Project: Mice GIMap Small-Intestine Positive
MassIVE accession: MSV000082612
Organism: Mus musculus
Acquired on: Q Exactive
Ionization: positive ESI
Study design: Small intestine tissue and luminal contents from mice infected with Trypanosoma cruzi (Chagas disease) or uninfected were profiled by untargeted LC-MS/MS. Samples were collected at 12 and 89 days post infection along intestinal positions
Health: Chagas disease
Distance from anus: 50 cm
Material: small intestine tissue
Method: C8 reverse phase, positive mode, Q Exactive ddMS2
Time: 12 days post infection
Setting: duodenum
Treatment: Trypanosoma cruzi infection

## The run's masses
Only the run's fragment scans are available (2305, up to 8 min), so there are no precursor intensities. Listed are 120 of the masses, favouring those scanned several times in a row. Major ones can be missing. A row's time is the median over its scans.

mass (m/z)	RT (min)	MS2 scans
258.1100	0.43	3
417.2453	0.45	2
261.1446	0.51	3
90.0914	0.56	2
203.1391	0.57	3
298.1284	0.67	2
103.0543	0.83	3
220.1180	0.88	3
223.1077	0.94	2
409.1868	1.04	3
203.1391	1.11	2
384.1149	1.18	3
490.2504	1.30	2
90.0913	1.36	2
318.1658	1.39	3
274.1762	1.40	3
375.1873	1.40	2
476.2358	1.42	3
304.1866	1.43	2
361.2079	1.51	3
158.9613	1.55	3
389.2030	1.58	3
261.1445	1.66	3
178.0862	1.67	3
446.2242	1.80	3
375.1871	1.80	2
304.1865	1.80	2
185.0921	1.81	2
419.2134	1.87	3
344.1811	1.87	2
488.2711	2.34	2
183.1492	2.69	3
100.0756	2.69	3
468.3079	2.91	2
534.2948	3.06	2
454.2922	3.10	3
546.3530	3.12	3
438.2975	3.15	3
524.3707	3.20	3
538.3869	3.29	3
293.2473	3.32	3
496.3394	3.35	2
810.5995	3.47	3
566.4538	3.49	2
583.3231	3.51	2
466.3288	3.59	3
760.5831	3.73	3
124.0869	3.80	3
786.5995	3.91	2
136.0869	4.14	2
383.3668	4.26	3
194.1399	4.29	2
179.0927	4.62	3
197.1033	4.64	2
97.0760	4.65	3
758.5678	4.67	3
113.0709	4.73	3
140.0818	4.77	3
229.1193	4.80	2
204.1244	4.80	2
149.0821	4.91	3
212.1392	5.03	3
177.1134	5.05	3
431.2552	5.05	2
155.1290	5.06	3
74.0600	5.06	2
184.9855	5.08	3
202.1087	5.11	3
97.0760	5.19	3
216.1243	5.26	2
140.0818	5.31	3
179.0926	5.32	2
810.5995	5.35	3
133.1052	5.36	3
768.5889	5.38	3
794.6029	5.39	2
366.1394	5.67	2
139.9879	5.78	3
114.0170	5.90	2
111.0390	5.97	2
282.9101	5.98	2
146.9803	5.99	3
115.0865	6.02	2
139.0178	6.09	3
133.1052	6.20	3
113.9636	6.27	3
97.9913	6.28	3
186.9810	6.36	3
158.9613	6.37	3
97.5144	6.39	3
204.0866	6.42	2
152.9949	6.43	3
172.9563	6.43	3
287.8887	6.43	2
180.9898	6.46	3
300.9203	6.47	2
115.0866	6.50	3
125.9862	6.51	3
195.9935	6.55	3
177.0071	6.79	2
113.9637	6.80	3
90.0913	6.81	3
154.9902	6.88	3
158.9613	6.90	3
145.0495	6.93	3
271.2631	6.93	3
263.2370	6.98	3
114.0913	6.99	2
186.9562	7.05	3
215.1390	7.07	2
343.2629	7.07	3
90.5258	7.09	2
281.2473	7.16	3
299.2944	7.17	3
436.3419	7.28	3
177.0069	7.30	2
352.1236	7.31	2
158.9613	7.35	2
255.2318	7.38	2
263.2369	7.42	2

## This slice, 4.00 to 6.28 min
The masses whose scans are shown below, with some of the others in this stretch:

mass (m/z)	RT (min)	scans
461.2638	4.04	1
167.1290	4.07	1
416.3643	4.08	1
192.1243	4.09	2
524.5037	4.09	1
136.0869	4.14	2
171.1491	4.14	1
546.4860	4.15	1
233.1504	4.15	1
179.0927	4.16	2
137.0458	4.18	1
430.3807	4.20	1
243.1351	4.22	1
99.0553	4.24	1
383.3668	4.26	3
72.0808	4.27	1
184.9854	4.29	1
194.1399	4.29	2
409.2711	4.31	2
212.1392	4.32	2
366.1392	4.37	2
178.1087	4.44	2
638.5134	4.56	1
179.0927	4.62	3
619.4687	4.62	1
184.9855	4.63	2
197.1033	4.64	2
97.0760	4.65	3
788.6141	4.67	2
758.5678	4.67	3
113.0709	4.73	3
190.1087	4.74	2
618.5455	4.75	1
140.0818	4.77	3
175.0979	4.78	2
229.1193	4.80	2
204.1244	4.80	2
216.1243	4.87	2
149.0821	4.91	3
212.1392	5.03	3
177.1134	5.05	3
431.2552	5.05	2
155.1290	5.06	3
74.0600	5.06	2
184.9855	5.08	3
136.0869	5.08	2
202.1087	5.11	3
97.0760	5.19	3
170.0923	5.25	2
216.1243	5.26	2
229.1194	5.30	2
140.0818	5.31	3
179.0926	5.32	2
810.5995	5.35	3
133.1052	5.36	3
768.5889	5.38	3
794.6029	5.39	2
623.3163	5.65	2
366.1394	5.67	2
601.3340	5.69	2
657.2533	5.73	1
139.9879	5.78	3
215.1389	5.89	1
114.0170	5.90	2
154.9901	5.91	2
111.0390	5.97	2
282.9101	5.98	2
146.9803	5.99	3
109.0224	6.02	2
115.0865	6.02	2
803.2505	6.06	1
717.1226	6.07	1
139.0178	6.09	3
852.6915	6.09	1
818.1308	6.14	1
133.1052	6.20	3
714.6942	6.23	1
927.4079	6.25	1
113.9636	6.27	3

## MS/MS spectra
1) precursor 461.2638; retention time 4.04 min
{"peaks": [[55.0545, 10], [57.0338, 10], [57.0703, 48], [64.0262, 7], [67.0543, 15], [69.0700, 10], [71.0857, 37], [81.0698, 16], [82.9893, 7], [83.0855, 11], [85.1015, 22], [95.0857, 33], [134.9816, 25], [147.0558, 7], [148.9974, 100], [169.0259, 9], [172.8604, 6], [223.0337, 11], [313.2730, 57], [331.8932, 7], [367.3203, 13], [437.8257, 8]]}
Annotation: Tentatively CCCCCCCCCCCCCCCC(=O)OCC(O)COP(=O)(O)OCC or a related isomer (C21H43O7P, [M+Na]+).
Possible structures for C21H43O7P [M+Na]+ (probability): CCCCCCCCCCCCCCCC(=O)OCC(O)COP(=O)(O)OCC: 27% | CCCCCCCCCCCCCCCC(=O)OCC(O)COP(=O)(OC)OC: 22% | something else: 51%
Peak assignments: 55.0545 C4H7+ | 57.0338 C3H5O+ | 57.0703 C4H9+ | 67.0543 C5H7+ | 69.0700 C5H9+ | 71.0857 C5H11+ | 81.0698 C6H9+ | 83.0855 C6H11+ | 85.1015 C6H13+ | 95.0857 C7H11+ | 134.9816 CH5NaO4P+ | 148.9974 C2H7NaO4P+ | 223.0337 C5H13NaO6P+ | 313.2730 C19H37O3+ (C2H6NaO4P lost)

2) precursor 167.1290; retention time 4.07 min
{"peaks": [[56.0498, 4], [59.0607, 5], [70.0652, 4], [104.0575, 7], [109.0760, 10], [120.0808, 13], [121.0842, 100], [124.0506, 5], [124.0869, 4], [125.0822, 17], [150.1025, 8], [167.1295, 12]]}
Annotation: The ion is C8H15N4+. Much of the strong signal is not assigned to this ion.

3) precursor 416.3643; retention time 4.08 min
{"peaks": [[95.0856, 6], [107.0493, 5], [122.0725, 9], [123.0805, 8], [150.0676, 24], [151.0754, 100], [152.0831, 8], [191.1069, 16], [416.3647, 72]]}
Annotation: Fragments with one fitting formula: 123.0805 C8H11O+, 95.0856 C7H11+. No confident formula. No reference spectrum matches.

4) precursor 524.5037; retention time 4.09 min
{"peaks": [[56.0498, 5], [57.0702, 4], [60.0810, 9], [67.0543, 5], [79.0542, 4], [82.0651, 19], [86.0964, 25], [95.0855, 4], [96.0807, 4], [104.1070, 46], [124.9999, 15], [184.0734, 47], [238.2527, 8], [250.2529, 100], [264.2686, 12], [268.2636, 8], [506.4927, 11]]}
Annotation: Neutral losses: H2O to 506.4927. Fragments with one fitting formula: 104.1070 C5H14NO+, 86.0964 C5H12N+, 82.0651 C5H8N+, 67.0543 C5H7+, 60.0810 C3H10N+, 56.0498 C3H6N+. Often a marker: 104.1070 (choline); isomers are possible. No confident formula. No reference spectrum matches.

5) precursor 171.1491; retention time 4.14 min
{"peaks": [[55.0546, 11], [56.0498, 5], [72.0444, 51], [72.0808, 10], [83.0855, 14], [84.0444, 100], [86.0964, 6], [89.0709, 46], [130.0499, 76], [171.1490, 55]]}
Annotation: Best ion formula, uncertain: C9H19N2O+.
Peak assignments: 55.0546 C4H7+ (C5H12N2O lost) | 56.0498 C3H6N+ (C6H13NO lost) | 72.0444 C3H6NO+ (C6H13N lost) | 72.0808 C4H10N+ (C5H9NO lost) | 83.0855 C6H11+ (C3H8N2O lost) | 84.0444 C4H6NO+ (C5H13N lost) | 86.0964 C5H12N+ (C4H7NO lost) | 89.0709 C3H9N2O+ (C6H10 lost) | 171.1490 C9H19N2O+ (precursor)

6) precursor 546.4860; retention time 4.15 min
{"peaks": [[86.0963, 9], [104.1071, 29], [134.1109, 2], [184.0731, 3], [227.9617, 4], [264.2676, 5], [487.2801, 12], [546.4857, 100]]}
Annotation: Likely the lipid Cer 33:1;O2 (C33H65NO3, [M+Na]+). Another ion of the same compound would help confirm this.
Peak assignments: 86.0963 C5H12N+ | 104.1071 C5H14NO+ | 264.2676 C18H34N+ | 546.4857 C33H65NNaO3+ (precursor)

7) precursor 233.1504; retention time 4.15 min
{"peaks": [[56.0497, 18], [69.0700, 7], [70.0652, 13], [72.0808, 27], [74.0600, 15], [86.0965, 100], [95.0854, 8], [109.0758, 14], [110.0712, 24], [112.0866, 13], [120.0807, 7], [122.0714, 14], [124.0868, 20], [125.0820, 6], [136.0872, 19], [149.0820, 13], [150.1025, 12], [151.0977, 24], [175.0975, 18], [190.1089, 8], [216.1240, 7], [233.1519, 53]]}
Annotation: Fragments with one fitting formula: 151.0977 C7H11N4+, 150.1025 C8H12N3+, 149.0820 C7H9N4+, 136.0872 C7H10N3+, 125.0820 C5H9N4+, 124.0868 C6H10N3+, 122.0714 C6H8N3+, 112.0866 C5H10N3+, 110.0712 C5H8N3+, 95.0854 C7H11+, 86.0965 C5H12N+, 74.0600 C3H8NO+, 72.0808 C4H10N+, 70.0652 C4H8N+, 69.0700 C5H9+, 56.0497 C3H6N+. Often a marker: 110.0712 (histidine immonium), 86.0965 (leucine or isoleucine immonium); isomers are possible. Tentative formulas, best first: C11H17N6+ 0.42. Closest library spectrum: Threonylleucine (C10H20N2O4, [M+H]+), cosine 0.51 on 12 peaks; too weak to name it.

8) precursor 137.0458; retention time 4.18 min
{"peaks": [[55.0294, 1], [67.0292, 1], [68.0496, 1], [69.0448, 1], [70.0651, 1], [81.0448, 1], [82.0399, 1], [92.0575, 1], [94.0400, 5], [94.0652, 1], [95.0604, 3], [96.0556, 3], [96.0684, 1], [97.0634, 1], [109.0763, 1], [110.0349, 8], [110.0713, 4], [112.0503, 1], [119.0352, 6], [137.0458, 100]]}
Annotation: Ion C5H5N4O+, likely [M+H]+ of C5H4N4O; structure open.
Possible structures for C5H4N4O [M+H]+ (probability): Hypoxanthine, Oc1ncnc2nc[nH]c12: 23% | Allopurinol, Oc1ncnc2n[nH]cc12: 10% | 3-hydroxyimidazo[4,5-b]pyrazine, On1cnc2nccnc21: 9% | something else: 58%
Peak assignments: 55.0294 C2H3N2+ (C3H2N2O lost) | 67.0292 C3H3N2+ (C2H2N2O lost) | 69.0448 C3H5N2+ (C2N2O lost) | 81.0448 C4H5N2+ (CN2O lost) | 82.0399 C3H4N3+ (C2HNO lost) | 94.0400 C4H4N3+ (HNCO lost) | 110.0349 C4H4N3O+ (HCN lost) | 119.0352 C5H3N4+ (H2O lost) | 137.0458 C5H5N4O+ (precursor)

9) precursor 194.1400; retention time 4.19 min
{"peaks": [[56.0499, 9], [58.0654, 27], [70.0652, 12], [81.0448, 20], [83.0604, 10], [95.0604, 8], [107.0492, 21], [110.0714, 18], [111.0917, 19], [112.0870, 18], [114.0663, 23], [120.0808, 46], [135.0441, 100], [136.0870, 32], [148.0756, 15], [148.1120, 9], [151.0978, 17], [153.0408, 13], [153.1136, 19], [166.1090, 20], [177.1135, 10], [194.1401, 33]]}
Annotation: Best ion formula, uncertain: C9H16N5+.
Peak assignments: 56.0499 C3H6N+ (C6H10N4 lost) | 58.0654 C3H8N+ (C6H8N4 lost) | 70.0652 C4H8N+ (C5H8N4 lost) | 81.0448 C4H5N2+ (C5H11N3 lost) | 83.0604 C4H7N2+ (C5H9N3 lost) | 95.0604 C5H7N2+ (C4H9N3 lost) | 110.0714 C5H8N3+ (C4H8N2 lost) | 111.0917 C6H11N2+ (C3H5N3 lost) | 112.0870 C5H10N3+ (C4H6N2 lost) | 136.0870 C7H10N3+ (C2H6N2 lost) | 151.0978 C7H11N4+ (C2H5N lost) | 153.1136 C7H13N4+ (C2H3N lost) | 166.1090 C7H12N5+ (C2H4 lost) | 194.1401 C9H16N5+ (precursor)

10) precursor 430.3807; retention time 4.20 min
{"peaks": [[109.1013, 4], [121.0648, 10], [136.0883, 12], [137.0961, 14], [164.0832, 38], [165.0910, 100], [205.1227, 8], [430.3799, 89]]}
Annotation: Fragments with one fitting formula: 137.0961 C9H13O+, 121.0648 C8H9O+. Tentative formulas, best first: C25H53NO2P+ 0.19. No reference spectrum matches.

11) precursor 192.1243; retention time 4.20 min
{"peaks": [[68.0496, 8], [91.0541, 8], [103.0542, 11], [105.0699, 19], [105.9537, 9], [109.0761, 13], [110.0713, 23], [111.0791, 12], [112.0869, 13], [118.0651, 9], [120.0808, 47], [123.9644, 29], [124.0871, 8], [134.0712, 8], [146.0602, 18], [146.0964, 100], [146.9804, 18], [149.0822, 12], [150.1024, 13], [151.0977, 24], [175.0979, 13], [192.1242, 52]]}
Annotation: Best ion formula, uncertain: C9H14N5+.
Peak assignments: 68.0496 C4H6N+ (C5H8N4 lost) | 109.0761 C6H9N2+ (C3H5N3 lost) | 110.0713 C5H8N3+ (C4H6N2 lost) | 112.0869 C5H10N3+ (C4H4N2 lost) | 124.0871 C6H10N3+ (C3H4N2 lost) | 134.0712 C7H8N3+ (C2H6N2 lost) | 149.0822 C7H9N4+ (C2H5N lost) | 150.1024 C8H12N3+ (CH2N2 lost) | 151.0977 C7H11N4+ (C2H3N lost) | 175.0979 C9H11N4+ (NH3 lost) | 192.1242 C9H14N5+ (precursor)

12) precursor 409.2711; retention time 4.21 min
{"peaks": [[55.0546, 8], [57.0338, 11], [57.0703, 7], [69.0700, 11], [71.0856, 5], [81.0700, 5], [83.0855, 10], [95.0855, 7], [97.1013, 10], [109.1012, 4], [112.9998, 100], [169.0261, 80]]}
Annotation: Ion C20H42O6P+, likely [M+H]+ of C20H41O6P; structure open.
Possible structures for C20H41O6P [M+H]+ (probability): CCCCCCCCCCCCCCCC1OCC(COP(=O)(O)OC)O1 (in silico): 19% | something else: 81%
Peak assignments: 55.0546 C4H7+ | 57.0338 C3H5O+ | 57.0703 C4H9+ | 69.0700 C5H9+ | 71.0856 C5H11+ | 81.0700 C6H9+ | 83.0855 C6H11+ | 95.0855 C7H11+ | 97.1013 C7H13+ | 109.1012 C8H13+ | 112.9998 CH6O4P+ | 169.0261 C4H10O5P+

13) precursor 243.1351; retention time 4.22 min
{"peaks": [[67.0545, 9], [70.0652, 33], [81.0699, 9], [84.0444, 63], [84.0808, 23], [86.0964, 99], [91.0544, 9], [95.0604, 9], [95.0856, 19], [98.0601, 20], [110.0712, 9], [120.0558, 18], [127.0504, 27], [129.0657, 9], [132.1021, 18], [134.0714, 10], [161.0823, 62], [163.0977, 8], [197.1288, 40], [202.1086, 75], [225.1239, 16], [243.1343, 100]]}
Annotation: The ion is C12H15N6+. Another ion of the same compound would help confirm this.

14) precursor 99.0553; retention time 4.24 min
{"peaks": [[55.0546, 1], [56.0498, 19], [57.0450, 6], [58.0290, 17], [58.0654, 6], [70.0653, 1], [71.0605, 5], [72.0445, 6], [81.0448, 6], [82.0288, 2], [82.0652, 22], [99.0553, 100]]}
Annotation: The ion is C4H7N2O+.
Peak assignments: 56.0498 C3H6N+ (HNCO lost) | 57.0450 C2H5N2+ (C2H2O lost) | 58.0290 C2H4NO+ (C2H3N lost) | 71.0605 C3H7N2+ (CO lost) | 72.0445 C3H6NO+ (HCN lost) | 81.0448 C4H5N2+ (H2O lost) | 82.0288 C4H4NO+ (NH3 lost) | 99.0553 C4H7N2O+ (precursor)

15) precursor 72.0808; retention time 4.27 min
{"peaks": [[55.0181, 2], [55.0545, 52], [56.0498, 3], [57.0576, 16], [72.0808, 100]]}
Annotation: The ion is C4H10N+. May be an in-source fragment.
Peak assignments: 55.0545 C4H7+ (NH3 lost) | 56.0498 C3H6N+ (CH4 lost) | 72.0808 C4H10N+ (precursor)

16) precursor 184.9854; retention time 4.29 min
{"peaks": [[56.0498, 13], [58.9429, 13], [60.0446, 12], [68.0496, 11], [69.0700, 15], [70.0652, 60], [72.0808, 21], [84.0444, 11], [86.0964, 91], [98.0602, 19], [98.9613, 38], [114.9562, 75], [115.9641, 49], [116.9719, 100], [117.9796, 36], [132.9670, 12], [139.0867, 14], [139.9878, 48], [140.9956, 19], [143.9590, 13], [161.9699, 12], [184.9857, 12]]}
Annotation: Likely inorganic or metal-containing ion.

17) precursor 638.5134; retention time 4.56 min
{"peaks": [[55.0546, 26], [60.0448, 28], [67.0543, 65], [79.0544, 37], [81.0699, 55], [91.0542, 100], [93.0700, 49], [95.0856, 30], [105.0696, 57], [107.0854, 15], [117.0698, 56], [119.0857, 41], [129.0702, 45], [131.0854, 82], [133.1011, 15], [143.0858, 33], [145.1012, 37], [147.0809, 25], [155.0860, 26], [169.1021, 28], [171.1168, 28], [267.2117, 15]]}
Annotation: Best ion formula, uncertain: C41H68NO4+.
Peak assignments: 55.0546 C4H7+ | 60.0448 C2H6NO+ | 67.0543 C5H7+ | 79.0544 C6H7+ | 81.0699 C6H9+ | 91.0542 C7H7+ | 93.0700 C7H9+ | 95.0856 C7H11+ | 105.0696 C8H9+ | 107.0854 C8H11+ | 117.0698 C9H9+ | 119.0857 C9H11+ | 129.0702 C10H9+ | 131.0854 C10H11+ | 133.1011 C10H13+ | 143.0858 C11H11+ | 145.1012 C11H13+ | 147.0809 C10H11O+ | 155.0860 C12H11+ | 169.1021 C13H13+ | 171.1168 C13H15+

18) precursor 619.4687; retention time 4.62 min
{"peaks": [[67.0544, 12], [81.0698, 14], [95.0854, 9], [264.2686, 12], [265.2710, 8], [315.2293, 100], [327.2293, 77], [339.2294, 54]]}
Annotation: Fragments with one fitting formula: 95.0854 C7H11+, 81.0698 C6H9+, 67.0544 C5H7+. No confident formula. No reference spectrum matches.

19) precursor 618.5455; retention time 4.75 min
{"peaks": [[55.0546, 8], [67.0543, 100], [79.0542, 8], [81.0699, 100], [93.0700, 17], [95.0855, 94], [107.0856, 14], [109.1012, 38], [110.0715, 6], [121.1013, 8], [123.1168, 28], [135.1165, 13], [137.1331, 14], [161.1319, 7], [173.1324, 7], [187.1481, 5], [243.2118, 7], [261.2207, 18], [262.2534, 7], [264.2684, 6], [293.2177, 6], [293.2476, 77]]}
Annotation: Best ion formula, uncertain: C39H72NO4+.
Peak assignments: 55.0546 C4H7+ | 67.0543 C5H7+ | 79.0542 C6H7+ | 81.0699 C6H9+ | 93.0700 C7H9+ | 95.0855 C7H11+ | 107.0856 C8H11+ | 109.1012 C8H13+ | 121.1013 C9H13+ | 123.1168 C9H15+ | 135.1165 C10H15+ | 137.1331 C10H17+ | 161.1319 C12H17+ | 173.1324 C13H17+ | 187.1481 C14H19+ | 261.2207 C18H29O+ | 262.2534 C18H32N+ | 264.2684 C18H34N+ | 293.2476 C19H33O2+

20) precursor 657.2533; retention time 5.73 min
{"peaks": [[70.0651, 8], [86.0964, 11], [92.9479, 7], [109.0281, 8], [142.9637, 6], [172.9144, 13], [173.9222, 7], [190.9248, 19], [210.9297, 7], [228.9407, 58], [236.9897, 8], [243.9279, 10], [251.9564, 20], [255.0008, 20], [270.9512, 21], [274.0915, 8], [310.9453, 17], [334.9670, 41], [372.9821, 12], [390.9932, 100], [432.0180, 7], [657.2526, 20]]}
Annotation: Fragments with one fitting formula: 109.0281 C6H5O2+, 86.0964 C5H12N+, 70.0651 C4H8N+. No confident formula. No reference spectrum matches.

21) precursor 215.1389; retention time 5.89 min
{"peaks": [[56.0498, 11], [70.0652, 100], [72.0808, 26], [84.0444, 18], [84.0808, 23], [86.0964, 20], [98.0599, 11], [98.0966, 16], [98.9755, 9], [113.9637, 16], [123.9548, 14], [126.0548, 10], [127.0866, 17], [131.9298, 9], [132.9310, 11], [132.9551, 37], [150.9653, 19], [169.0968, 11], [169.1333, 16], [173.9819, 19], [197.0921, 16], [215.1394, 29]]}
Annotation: Ion C10H19N2O3+, likely [M+H]+ of C10H18N2O3; structure open.
Possible structures for C10H18N2O3 [M+H]+ (probability): H-Pro-Val-OH, CC(C)C(NC(=O)C1CCCN1)C(=O)O: 24% | something else: 76%
Peak assignments: 56.0498 C3H6N+ (C7H13NO3 lost) | 70.0652 C4H8N+ (C6H11NO3 lost) | 72.0808 C4H10N+ (C6H9NO3 lost) | 84.0444 C4H6NO+ (C6H13NO2 lost) | 84.0808 C5H10N+ (C5H9NO3 lost) | 86.0964 C5H12N+ (C5H7NO3 lost) | 98.0599 C5H8NO+ (C5H11NO2 lost) | 98.0966 C6H12N+ (C4H7NO3 lost) | 126.0548 C6H8NO2+ (C4H11NO lost) | 127.0866 C6H11N2O+ (C4H8O2 lost) | 169.0968 C8H13N2O2+ (C2H6O lost) | 169.1333 C9H17N2O+ (CH2O2 lost) | 215.1394 C10H19N2O3+ (precursor)

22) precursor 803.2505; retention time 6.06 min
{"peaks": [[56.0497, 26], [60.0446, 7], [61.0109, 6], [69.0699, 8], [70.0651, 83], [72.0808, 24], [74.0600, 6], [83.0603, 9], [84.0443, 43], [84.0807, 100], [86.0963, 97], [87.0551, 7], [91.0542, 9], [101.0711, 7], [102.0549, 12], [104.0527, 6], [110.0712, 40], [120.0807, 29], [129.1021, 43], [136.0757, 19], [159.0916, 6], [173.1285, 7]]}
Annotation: Fragments with one fitting formula: 173.1285 C8H17N2O2+, 159.0916 C10H11N2+, 136.0757 C8H10NO+, 129.1021 C6H13N2O+, 120.0807 C8H10N+, 110.0712 C5H8N3+, 102.0549 C4H8NO2+, 101.0711 C4H9N2O+, 91.0542 C7H7+, 87.0551 C3H7N2O+, 86.0963 C5H12N+, 84.0807 C5H10N+, 84.0443 C4H6NO+, 83.0603 C4H7N2+, 74.0600 C3H8NO+, 72.0808 C4H10N+, 70.0651 C4H8N+, 69.0699 C5H9+, 60.0446 C2H6NO+, 56.0497 C3H6N+. Often a marker: 136.0757 (tyrosine immonium), 120.0807 (phenylalanine immonium), 110.0712 (histidine immonium); isomers are possible. No confident formula. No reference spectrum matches.

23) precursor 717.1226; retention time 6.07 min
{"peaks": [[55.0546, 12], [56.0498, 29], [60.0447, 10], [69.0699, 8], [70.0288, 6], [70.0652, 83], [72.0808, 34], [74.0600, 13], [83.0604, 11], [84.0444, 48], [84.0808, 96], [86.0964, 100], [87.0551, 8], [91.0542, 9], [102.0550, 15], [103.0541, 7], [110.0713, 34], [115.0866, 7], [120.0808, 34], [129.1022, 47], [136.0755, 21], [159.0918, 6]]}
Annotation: Fragments with one fitting formula: 159.0918 C10H11N2+, 136.0755 C8H10NO+, 129.1022 C6H13N2O+, 120.0808 C8H10N+, 115.0866 C5H11N2O+, 110.0713 C5H8N3+, 103.0541 C8H7+, 102.0550 C4H8NO2+, 91.0542 C7H7+, 87.0551 C3H7N2O+, 86.0964 C5H12N+, 84.0808 C5H10N+, 84.0444 C4H6NO+, 83.0604 C4H7N2+, 74.0600 C3H8NO+, 72.0808 C4H10N+, 70.0652 C4H8N+, 70.0288 C3H4NO+, 69.0699 C5H9+, 60.0447 C2H6NO+, 56.0498 C3H6N+, 55.0546 C4H7+. Often a marker: 136.0755 (tyrosine immonium), 120.0808 (phenylalanine immonium), 110.0713 (histidine immonium); isomers are possible. No confident formula. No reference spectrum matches.

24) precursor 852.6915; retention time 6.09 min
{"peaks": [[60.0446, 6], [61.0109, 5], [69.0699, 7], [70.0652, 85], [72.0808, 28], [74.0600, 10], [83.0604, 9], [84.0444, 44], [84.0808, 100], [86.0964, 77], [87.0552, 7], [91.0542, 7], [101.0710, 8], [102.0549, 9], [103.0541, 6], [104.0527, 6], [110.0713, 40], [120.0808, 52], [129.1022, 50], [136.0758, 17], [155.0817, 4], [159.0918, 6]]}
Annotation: Fragments with one fitting formula: 159.0918 C10H11N2+, 136.0758 C8H10NO+, 129.1022 C6H13N2O+, 120.0808 C8H10N+, 110.0713 C5H8N3+, 103.0541 C8H7+, 102.0549 C4H8NO2+, 101.0710 C4H9N2O+, 91.0542 C7H7+, 87.0552 C3H7N2O+, 86.0964 C5H12N+, 84.0808 C5H10N+, 84.0444 C4H6NO+, 83.0604 C4H7N2+, 74.0600 C3H8NO+, 72.0808 C4H10N+, 70.0652 C4H8N+, 69.0699 C5H9+, 60.0446 C2H6NO+. Often a marker: 136.0758 (tyrosine immonium), 120.0808 (phenylalanine immonium), 110.0713 (histidine immonium); isomers are possible. No confident formula. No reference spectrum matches.

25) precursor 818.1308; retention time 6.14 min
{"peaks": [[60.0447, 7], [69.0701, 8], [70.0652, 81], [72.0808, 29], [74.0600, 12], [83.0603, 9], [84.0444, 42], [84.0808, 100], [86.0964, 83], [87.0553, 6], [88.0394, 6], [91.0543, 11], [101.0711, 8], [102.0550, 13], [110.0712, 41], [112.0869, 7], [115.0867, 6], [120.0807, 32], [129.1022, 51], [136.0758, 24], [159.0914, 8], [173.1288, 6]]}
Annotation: Fragments with one fitting formula: 173.1288 C8H17N2O2+, 159.0914 C10H11N2+, 136.0758 C8H10NO+, 129.1022 C6H13N2O+, 120.0807 C8H10N+, 115.0867 C5H11N2O+, 112.0869 C5H10N3+, 110.0712 C5H8N3+, 102.0550 C4H8NO2+, 101.0711 C4H9N2O+, 91.0543 C7H7+, 88.0394 C3H6NO2+, 87.0553 C3H7N2O+, 86.0964 C5H12N+, 84.0808 C5H10N+, 84.0444 C4H6NO+, 83.0603 C4H7N2+, 74.0600 C3H8NO+, 72.0808 C4H10N+, 70.0652 C4H8N+, 69.0701 C5H9+, 60.0447 C2H6NO+. Often a marker: 136.0758 (tyrosine immonium), 120.0807 (phenylalanine immonium), 110.0712 (histidine immonium); isomers are possible. No confident formula. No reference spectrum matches.

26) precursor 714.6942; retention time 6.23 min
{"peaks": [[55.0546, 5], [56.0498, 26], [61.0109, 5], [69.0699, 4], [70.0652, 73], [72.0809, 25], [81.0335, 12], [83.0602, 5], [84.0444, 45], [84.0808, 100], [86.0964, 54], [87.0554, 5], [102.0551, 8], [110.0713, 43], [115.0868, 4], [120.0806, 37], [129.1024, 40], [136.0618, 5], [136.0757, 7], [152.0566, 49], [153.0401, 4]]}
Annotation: Fragments with one fitting formula: 136.0757 C8H10NO+, 136.0618 C5H6N5+, 129.1024 C6H13N2O+, 120.0806 C8H10N+, 110.0713 C5H8N3+, 102.0551 C4H8NO2+, 87.0554 C3H7N2O+, 86.0964 C5H12N+, 84.0808 C5H10N+, 84.0444 C4H6NO+, 83.0602 C4H7N2+, 81.0335 C5H5O+, 72.0809 C4H10N+, 70.0652 C4H8N+, 56.0498 C3H6N+. Often a marker: 120.0806 (phenylalanine immonium), 110.0713 (histidine immonium), 86.0964 (leucine or isoleucine immonium); isomers are possible. No confident formula. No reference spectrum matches.

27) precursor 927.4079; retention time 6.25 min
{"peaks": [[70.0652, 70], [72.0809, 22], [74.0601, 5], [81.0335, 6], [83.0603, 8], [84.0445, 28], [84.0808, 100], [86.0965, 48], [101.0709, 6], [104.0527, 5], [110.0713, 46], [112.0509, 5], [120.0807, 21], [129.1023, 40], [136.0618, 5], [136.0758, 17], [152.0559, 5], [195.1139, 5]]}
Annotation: Fragments with one fitting formula: 136.0758 C8H10NO+, 129.1023 C6H13N2O+, 120.0807 C8H10N+, 110.0713 C5H8N3+, 101.0709 C4H9N2O+, 86.0965 C5H12N+, 84.0808 C5H10N+, 84.0445 C4H6NO+, 83.0603 C4H7N2+, 81.0335 C5H5O+, 74.0601 C3H8NO+, 72.0809 C4H10N+, 70.0652 C4H8N+. Often a marker: 136.0758 (tyrosine immonium), 120.0807 (phenylalanine immonium), 110.0713 (histidine immonium); isomers are possible. No confident formula. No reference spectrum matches.

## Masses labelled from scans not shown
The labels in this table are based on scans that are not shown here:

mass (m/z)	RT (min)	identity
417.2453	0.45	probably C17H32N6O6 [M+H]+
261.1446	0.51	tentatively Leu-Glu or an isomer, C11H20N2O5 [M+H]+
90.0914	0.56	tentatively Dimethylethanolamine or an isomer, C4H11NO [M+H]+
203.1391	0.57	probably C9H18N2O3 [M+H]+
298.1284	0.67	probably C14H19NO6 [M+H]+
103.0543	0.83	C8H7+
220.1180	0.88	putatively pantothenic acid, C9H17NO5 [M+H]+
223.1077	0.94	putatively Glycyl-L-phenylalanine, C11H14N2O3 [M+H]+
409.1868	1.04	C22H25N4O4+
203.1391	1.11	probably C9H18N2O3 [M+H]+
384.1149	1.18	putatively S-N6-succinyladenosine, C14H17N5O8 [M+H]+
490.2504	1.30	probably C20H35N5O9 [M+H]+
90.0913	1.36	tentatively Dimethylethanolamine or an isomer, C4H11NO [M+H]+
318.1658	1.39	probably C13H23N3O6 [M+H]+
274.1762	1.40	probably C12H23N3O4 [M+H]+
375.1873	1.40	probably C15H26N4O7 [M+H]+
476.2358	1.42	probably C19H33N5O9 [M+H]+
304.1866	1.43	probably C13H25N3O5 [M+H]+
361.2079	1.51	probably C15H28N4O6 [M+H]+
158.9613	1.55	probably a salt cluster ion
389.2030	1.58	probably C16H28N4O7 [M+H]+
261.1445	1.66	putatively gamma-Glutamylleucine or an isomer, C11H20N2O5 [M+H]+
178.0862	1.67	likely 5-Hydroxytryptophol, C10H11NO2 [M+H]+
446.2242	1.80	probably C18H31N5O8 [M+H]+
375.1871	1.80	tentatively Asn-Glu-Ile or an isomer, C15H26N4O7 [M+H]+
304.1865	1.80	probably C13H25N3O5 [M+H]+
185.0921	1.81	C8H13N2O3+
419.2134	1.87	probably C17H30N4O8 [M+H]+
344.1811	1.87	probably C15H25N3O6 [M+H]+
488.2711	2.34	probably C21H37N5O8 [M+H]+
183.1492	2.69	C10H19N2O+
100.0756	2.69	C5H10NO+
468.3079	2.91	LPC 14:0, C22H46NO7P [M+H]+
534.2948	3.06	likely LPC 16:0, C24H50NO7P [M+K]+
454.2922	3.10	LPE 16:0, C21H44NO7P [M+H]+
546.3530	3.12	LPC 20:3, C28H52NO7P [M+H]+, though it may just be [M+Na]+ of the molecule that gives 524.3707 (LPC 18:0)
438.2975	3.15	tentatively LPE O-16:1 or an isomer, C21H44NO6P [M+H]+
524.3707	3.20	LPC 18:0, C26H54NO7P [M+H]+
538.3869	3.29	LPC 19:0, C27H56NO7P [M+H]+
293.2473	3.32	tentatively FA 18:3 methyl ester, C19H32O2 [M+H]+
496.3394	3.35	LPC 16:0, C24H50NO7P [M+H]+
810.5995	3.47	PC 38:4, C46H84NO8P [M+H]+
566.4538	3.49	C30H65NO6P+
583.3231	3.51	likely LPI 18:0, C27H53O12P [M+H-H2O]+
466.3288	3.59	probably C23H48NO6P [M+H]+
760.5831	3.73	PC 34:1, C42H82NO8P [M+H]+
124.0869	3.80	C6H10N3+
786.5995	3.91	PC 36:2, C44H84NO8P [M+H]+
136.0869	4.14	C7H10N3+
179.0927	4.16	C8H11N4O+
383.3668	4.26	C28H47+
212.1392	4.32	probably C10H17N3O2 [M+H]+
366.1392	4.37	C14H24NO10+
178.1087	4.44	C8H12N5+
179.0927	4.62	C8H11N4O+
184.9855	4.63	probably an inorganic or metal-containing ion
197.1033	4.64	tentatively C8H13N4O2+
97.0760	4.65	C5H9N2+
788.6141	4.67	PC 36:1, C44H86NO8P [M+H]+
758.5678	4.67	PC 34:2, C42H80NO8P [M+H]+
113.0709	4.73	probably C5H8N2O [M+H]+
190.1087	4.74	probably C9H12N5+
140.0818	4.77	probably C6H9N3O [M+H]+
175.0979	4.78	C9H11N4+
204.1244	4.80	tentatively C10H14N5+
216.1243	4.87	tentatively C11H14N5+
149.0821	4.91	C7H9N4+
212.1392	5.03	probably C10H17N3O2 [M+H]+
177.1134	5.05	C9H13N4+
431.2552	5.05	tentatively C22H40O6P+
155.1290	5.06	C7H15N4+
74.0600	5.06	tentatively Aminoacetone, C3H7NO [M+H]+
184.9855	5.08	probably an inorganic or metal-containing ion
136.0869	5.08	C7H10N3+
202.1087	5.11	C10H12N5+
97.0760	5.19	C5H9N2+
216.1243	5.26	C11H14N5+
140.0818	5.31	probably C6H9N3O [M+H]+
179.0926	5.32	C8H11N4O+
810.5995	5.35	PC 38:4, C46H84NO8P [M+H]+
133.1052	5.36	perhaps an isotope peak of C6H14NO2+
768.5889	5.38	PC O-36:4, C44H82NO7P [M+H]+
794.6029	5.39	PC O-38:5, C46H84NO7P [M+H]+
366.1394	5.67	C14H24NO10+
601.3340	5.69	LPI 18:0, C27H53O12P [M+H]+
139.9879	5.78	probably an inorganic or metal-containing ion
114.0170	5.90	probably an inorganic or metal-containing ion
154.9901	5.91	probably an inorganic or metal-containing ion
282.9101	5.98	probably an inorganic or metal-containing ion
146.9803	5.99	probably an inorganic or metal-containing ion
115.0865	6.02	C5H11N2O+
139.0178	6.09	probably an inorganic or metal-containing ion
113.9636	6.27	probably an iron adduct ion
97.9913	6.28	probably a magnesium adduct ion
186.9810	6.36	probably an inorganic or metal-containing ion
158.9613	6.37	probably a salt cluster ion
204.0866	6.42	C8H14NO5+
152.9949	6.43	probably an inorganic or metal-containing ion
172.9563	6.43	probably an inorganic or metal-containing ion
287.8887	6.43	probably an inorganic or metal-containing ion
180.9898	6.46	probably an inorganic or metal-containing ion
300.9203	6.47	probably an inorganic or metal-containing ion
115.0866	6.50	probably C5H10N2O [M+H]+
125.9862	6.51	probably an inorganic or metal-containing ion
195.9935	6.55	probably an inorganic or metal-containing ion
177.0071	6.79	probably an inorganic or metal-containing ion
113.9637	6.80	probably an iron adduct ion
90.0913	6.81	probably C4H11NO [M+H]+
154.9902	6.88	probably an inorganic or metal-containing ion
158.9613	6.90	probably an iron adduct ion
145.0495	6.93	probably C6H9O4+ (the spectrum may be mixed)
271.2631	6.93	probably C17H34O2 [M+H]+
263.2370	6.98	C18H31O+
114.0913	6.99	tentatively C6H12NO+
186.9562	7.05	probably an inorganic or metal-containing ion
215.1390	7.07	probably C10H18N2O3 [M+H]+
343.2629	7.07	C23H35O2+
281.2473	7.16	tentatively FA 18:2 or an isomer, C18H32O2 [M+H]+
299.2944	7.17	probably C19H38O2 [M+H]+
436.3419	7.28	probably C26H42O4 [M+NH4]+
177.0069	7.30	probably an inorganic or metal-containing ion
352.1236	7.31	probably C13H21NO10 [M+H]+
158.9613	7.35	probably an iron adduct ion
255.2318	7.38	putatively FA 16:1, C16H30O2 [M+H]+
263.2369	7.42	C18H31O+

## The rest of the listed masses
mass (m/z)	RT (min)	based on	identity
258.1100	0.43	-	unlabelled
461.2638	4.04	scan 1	tentatively CCCCCCCCCCCCCCCC(=O)OCC(O)COP(=O)(O)OCC or an isomer, C21H43O7P [M+Na]+
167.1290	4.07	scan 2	probably C8H15N4+ (the spectrum may be mixed)
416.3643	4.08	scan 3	unlabelled
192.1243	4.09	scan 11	tentatively C9H14N5+
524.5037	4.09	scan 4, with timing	probably [M+H]+ of the molecule that gives 546.4860 (likely Cer 33:1;O2)
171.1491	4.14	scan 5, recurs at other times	tentatively C9H19N2O+ (perhaps background, or a peak's tail)
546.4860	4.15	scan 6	likely Cer 33:1;O2, C33H65NO3 [M+Na]+
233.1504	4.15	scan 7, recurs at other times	unlabelled (perhaps background, or a peak's tail)
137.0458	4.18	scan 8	probably C5H4N4O [M+H]+
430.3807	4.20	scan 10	unlabelled
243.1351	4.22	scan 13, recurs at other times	probably C12H15N6+ (perhaps background, or a peak's tail)
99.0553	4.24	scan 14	C4H7N2O+
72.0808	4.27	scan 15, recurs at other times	C4H10N+ (perhaps background, or a peak's tail)
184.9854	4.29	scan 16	probably an inorganic or metal-containing ion
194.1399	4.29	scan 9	tentatively C9H16N5+
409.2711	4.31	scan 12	probably C20H41O6P [M+H]+
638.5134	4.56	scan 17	tentatively C41H68NO4+
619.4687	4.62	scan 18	unlabelled
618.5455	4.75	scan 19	tentatively C39H72NO4+
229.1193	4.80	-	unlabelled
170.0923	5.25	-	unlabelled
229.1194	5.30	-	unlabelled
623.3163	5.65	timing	probably [M+Na]+ of the molecule that gives 601.3340 (LPI 18:0)
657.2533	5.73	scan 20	unlabelled
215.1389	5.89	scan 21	probably C10H18N2O3 [M+H]+
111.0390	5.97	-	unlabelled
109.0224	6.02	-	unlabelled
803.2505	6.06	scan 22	unlabelled
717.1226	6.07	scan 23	unlabelled
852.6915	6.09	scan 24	unlabelled
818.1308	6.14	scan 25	unlabelled
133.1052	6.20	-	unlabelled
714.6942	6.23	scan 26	unlabelled
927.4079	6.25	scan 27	unlabelled
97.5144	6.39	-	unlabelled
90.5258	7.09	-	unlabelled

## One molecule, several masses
- At 4.15 min, 2 masses probably come from one molecule, likely Cer 33:1;O2 (C33H65NO3): 546.4860 [M+Na]+ and 524.5037 [M+H]+.
- At 5.69 min, 2 masses probably come from one molecule, LPI 18:0 (C27H53O12P): 601.3340 [M+H]+ and 623.3163 [M+Na]+.